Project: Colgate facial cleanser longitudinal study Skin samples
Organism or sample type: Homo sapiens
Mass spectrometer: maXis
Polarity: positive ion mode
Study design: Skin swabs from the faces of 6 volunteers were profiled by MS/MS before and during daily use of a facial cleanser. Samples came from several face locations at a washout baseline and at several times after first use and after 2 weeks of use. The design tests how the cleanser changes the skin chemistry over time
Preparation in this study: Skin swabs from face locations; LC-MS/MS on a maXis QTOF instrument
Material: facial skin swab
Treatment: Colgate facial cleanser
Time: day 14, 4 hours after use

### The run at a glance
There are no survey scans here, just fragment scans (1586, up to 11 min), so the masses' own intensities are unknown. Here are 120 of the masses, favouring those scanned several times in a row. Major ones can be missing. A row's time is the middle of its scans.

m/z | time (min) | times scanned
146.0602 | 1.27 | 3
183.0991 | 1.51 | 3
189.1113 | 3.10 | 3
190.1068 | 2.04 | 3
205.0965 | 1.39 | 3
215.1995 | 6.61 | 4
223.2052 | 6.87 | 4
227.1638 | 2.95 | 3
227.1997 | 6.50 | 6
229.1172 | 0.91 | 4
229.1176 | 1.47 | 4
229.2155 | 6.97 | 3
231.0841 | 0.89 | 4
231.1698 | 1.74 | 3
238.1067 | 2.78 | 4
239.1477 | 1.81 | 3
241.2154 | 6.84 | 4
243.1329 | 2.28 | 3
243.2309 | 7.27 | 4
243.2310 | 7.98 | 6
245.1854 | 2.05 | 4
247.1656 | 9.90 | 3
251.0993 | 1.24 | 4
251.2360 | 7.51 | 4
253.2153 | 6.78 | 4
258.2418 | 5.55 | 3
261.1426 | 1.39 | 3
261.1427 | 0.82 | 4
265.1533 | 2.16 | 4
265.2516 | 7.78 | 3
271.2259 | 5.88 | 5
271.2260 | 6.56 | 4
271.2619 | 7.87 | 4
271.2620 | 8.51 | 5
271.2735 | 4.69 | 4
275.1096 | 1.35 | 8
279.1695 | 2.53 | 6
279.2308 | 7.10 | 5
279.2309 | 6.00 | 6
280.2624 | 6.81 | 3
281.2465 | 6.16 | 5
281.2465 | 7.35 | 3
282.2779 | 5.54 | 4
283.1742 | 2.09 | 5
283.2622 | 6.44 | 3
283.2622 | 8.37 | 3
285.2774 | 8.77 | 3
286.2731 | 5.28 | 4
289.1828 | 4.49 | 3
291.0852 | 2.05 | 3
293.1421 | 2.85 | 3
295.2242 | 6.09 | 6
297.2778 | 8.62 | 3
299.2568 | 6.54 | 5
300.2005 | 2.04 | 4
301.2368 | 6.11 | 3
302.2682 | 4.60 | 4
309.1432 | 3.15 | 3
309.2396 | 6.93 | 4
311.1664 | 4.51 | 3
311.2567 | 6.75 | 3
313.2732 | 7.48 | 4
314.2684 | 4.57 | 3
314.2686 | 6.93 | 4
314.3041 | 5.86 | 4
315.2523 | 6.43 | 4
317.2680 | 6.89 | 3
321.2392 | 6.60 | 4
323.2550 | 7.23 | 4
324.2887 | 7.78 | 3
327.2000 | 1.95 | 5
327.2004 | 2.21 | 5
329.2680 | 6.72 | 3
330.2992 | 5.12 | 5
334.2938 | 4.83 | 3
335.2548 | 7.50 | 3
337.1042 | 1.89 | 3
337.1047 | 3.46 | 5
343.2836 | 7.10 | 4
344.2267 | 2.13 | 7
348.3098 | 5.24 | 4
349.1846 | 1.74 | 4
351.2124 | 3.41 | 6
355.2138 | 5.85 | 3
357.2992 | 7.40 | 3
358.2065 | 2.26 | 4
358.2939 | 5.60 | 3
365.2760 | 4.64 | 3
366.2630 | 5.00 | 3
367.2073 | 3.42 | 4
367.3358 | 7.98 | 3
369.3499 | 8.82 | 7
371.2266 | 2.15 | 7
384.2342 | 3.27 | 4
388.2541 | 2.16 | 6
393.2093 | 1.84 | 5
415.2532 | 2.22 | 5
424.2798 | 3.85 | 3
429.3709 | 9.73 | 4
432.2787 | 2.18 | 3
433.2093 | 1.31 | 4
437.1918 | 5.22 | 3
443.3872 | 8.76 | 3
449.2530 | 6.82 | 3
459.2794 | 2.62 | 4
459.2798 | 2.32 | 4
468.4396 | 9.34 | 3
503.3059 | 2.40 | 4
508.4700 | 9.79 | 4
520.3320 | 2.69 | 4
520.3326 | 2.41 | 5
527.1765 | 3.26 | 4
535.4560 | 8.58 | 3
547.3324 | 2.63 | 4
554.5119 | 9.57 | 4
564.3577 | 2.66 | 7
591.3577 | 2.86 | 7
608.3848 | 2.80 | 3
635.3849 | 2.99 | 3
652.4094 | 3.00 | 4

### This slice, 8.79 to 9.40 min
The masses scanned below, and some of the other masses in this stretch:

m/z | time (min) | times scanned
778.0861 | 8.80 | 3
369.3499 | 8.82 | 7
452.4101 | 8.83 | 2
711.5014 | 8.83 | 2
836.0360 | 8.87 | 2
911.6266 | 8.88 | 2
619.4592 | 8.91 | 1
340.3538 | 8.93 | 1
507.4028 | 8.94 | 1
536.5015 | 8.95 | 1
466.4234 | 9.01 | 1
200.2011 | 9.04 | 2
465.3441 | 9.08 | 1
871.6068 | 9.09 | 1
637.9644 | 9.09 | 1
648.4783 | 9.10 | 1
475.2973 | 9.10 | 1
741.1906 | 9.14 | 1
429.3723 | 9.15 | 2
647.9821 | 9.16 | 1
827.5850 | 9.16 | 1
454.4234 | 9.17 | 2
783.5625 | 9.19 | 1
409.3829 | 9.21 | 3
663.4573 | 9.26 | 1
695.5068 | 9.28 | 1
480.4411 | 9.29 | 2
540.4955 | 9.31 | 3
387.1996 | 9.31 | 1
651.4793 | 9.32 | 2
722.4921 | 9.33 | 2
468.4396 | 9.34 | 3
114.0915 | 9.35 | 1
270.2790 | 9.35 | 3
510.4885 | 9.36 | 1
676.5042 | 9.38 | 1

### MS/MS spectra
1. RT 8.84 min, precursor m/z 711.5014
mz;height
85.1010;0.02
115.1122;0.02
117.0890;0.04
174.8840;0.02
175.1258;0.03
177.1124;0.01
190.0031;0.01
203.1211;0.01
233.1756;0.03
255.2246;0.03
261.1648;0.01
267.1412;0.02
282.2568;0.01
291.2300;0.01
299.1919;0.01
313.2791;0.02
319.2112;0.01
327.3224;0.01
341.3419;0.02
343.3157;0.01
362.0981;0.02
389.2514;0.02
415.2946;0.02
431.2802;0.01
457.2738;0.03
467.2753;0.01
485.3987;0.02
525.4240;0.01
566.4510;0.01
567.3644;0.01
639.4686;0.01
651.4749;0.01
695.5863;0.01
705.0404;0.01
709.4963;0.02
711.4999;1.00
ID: Small ions: 115.1122 C7H15O+, 85.1010 C6H13+. Formula: undetermined. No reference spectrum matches.

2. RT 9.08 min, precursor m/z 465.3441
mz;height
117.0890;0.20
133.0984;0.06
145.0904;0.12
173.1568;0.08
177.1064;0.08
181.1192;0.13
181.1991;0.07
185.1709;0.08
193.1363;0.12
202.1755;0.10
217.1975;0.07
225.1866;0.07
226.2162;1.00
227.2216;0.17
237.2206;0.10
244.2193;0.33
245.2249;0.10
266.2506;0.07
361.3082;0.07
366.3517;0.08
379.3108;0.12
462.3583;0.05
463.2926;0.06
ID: Ion formula probably C23H50N2O5P+.
Peak formulas, by exact mass: 226.2162: C14H28NO+; 237.2206: C16H29O+

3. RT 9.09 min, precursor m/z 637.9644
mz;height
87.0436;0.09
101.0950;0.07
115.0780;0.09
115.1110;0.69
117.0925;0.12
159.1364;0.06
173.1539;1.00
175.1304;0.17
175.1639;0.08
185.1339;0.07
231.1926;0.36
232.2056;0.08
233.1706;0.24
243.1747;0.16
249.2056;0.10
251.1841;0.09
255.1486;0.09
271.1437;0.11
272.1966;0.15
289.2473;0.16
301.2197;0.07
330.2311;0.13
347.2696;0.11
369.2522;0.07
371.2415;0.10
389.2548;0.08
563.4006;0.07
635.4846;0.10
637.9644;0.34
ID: Small ions: 173.1539 C10H21O2+, 87.0436 C4H7O2+. Formula: undetermined. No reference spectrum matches.

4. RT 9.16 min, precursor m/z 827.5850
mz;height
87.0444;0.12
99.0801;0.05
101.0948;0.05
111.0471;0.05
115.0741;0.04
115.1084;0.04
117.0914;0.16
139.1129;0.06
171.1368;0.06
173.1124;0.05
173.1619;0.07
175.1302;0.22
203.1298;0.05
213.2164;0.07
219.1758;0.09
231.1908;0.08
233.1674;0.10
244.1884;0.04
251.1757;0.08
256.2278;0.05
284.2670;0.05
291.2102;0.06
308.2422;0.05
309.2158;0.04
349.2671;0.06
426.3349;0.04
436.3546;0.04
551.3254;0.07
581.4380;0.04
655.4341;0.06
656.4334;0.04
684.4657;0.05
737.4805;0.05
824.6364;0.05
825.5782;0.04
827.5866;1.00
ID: Small ions: 117.0914 C6H13O2+, 87.0444 C4H7O2+. Formula: undetermined. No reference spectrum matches.

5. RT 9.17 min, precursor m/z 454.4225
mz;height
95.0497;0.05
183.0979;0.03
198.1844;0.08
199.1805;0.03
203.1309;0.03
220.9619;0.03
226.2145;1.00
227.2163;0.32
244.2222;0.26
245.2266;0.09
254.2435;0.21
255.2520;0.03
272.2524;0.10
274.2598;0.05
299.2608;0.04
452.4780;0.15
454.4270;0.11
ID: Ion formula probably C28H56NO3+. A better scan would help confirm this.
Peak formulas, by exact mass: 95.0497: C6H7O+; 198.1844: C12H24NO+; 226.2145: C14H28NO+; 454.4270: C28H56NO3+ precursor

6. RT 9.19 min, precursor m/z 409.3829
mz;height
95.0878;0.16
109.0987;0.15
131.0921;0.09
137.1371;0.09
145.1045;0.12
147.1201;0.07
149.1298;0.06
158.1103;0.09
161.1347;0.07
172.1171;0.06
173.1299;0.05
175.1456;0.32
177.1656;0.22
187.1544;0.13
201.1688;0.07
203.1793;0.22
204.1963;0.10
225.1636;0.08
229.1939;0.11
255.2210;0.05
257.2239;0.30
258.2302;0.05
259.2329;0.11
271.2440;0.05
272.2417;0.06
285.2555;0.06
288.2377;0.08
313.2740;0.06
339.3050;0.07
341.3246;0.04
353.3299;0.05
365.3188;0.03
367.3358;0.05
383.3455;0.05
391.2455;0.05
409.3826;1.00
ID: Ion formula probably C30H49+.

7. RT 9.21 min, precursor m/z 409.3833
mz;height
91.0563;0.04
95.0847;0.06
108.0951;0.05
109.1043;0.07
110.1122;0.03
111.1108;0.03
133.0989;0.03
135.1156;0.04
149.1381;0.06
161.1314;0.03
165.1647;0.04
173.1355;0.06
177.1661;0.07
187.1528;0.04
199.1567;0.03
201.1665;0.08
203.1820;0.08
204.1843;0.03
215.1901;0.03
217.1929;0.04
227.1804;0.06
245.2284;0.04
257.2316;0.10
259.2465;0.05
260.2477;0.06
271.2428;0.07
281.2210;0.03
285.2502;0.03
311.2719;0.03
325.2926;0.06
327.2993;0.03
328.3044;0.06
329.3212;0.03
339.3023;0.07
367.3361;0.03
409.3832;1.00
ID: Ion formula C30H49+; adduct and structure open. A better scan would help confirm this.

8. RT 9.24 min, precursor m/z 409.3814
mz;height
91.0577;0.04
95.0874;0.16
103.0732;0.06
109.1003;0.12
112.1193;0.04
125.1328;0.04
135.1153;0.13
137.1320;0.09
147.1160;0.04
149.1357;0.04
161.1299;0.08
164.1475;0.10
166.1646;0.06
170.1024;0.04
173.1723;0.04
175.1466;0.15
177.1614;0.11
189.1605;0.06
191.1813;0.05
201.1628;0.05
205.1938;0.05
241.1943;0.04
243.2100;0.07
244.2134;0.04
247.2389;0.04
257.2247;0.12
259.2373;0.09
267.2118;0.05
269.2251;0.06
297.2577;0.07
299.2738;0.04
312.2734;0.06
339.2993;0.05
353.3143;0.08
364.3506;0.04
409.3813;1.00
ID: Ion formula C30H49+; adduct and structure open. A better scan would help confirm this.

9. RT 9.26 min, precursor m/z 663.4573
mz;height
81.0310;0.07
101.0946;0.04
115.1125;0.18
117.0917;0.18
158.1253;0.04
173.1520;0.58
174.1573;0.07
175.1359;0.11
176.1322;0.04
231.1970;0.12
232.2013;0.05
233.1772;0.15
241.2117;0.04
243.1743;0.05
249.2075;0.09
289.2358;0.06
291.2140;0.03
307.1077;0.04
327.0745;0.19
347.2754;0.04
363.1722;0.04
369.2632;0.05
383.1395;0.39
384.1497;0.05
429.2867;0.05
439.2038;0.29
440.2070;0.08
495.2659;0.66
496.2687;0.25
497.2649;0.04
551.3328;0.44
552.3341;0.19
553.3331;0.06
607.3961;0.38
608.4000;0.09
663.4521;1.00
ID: Ion formula probably C42H64O4P+.

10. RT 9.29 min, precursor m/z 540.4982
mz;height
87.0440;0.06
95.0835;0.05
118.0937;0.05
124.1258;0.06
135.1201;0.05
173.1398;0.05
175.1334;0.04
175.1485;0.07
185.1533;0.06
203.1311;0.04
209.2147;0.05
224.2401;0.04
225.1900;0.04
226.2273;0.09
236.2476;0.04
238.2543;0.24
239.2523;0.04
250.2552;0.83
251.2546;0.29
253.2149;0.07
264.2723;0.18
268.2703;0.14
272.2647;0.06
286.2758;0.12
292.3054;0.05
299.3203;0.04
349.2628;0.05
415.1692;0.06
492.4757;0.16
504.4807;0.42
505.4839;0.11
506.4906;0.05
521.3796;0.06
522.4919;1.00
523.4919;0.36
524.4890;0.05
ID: Ion formula C33H66NO4+; adduct and structure open. A better scan would help confirm this.

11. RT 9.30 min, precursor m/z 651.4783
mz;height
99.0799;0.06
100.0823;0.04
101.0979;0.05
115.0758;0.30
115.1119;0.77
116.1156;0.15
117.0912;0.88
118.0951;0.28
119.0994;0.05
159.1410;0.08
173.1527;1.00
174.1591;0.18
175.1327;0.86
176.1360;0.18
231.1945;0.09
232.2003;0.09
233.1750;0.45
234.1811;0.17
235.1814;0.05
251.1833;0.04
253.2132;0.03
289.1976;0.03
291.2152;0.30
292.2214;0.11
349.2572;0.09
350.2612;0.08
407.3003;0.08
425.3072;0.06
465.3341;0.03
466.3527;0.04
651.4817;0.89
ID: Small ions: 174.1591 C8H20N3O+, 115.0758 C6H11O2+. Formula: undetermined. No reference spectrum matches.

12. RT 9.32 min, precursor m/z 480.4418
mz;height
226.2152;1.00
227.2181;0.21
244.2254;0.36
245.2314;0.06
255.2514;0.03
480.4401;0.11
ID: Ion formula probably C30H58NO3+. A better scan would help confirm this.
Peak formulas, by exact mass: 226.2152: C14H28NO+; 244.2254: C14H30NO2+; 480.4401: C30H58NO3+ precursor

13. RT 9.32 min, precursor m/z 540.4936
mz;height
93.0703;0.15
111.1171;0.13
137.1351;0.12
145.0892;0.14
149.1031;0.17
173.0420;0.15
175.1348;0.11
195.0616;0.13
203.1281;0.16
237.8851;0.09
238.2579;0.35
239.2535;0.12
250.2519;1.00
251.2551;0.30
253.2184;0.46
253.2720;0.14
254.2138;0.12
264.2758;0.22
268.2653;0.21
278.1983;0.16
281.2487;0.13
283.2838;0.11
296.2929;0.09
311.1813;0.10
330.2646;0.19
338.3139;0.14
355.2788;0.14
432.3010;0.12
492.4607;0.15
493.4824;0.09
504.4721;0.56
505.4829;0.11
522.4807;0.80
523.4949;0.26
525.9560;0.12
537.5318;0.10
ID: Ion formula probably C33H66NO4+.

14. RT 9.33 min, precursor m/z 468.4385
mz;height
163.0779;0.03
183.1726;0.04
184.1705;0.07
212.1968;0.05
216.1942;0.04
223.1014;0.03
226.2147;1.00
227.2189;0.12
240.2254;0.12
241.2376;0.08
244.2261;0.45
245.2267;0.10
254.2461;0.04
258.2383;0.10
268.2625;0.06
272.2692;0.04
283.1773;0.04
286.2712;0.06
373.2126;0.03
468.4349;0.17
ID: Ion C29H58NO3+, likely [M+H]+ of C29H57NO3; structure open.
Peak formulas, by exact mass: 184.1705: C11H22NO+; 216.1942: C12H26NO2+; 226.2147: C14H28NO+; 244.2261: C14H30NO2+; 268.2625: C17H34NO+; 286.2712: C17H36NO2+; 468.4349: C29H58NO3+ precursor

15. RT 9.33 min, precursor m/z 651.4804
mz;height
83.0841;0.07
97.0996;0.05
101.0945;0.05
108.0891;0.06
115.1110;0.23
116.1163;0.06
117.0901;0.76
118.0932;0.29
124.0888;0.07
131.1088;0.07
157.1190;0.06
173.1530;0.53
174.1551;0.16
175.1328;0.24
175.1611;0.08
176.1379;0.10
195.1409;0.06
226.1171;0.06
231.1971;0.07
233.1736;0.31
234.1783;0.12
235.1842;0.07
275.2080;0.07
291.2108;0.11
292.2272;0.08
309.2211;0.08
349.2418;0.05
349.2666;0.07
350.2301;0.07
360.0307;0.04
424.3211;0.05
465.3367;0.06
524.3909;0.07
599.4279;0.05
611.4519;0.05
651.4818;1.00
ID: Small ions: 97.0996 C7H13+, 83.0841 C6H11+. Formula: undetermined. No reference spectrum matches.

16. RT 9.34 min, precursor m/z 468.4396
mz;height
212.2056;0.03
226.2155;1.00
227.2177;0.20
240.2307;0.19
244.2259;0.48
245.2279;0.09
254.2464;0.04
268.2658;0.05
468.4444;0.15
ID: Ion formula probably C29H58NO3+. A better scan would help confirm this.
Peak formulas, by exact mass: 226.2155: C14H28NO+; 240.2307: C15H30NO+; 244.2259: C14H30NO2+; 468.4444: C29H58NO3+ precursor

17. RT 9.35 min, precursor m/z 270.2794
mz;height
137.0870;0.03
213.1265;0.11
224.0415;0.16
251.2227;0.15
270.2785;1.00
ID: Ion formula probably C17H36NO+. A better scan would help confirm this.

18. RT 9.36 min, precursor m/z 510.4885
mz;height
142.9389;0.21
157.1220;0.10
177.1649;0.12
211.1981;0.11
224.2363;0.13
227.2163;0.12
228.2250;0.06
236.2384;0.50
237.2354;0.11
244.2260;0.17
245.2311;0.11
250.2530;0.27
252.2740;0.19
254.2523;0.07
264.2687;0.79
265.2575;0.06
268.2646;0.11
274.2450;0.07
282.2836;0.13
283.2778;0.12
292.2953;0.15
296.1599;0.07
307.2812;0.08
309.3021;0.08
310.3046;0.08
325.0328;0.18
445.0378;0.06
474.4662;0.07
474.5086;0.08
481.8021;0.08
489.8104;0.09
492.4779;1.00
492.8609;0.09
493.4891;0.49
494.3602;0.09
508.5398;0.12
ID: Probably Cer 32:1;O2, C32H63NO3, as [M+H]+.

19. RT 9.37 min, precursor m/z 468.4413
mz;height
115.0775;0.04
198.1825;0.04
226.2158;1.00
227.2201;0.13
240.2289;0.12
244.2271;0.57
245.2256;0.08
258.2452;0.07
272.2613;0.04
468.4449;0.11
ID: Ion formula probably C29H58NO3+. A better scan would help confirm this.
Peak formulas, by exact mass: 226.2158: C14H28NO+; 244.2271: C14H30NO2+; 245.2256: C18H29+; 468.4449: C29H58NO3+ precursor

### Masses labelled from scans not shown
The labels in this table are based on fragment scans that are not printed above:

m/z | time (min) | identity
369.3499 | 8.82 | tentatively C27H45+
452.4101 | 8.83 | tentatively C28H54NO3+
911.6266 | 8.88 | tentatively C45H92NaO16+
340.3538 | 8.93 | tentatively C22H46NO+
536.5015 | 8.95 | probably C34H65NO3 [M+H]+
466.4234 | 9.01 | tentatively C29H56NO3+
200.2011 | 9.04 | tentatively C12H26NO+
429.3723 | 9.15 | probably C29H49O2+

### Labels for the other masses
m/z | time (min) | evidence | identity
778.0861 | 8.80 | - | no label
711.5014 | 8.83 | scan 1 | no label
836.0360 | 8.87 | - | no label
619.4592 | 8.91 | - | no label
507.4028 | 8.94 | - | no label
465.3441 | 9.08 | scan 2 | tentatively C23H50N2O5P+
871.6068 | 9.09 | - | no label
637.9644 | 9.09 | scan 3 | no label
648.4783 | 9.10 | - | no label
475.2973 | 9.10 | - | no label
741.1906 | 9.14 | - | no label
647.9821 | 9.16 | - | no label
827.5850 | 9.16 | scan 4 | no label
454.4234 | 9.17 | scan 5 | tentatively C28H56NO3+
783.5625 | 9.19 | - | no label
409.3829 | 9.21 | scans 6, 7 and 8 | tentatively C30H49+
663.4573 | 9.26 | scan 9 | tentatively C42H64O4P+
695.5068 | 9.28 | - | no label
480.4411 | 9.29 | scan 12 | tentatively C30H58NO3+
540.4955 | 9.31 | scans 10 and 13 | probably C33H66NO4+
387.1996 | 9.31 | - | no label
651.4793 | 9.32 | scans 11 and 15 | no label
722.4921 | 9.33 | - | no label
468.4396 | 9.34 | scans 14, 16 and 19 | probably C29H57NO3 [M+H]+
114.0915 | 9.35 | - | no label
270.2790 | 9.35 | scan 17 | tentatively C17H36NO+
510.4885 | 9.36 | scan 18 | likely Cer 32:1;O2, C32H63NO3 [M+H]+
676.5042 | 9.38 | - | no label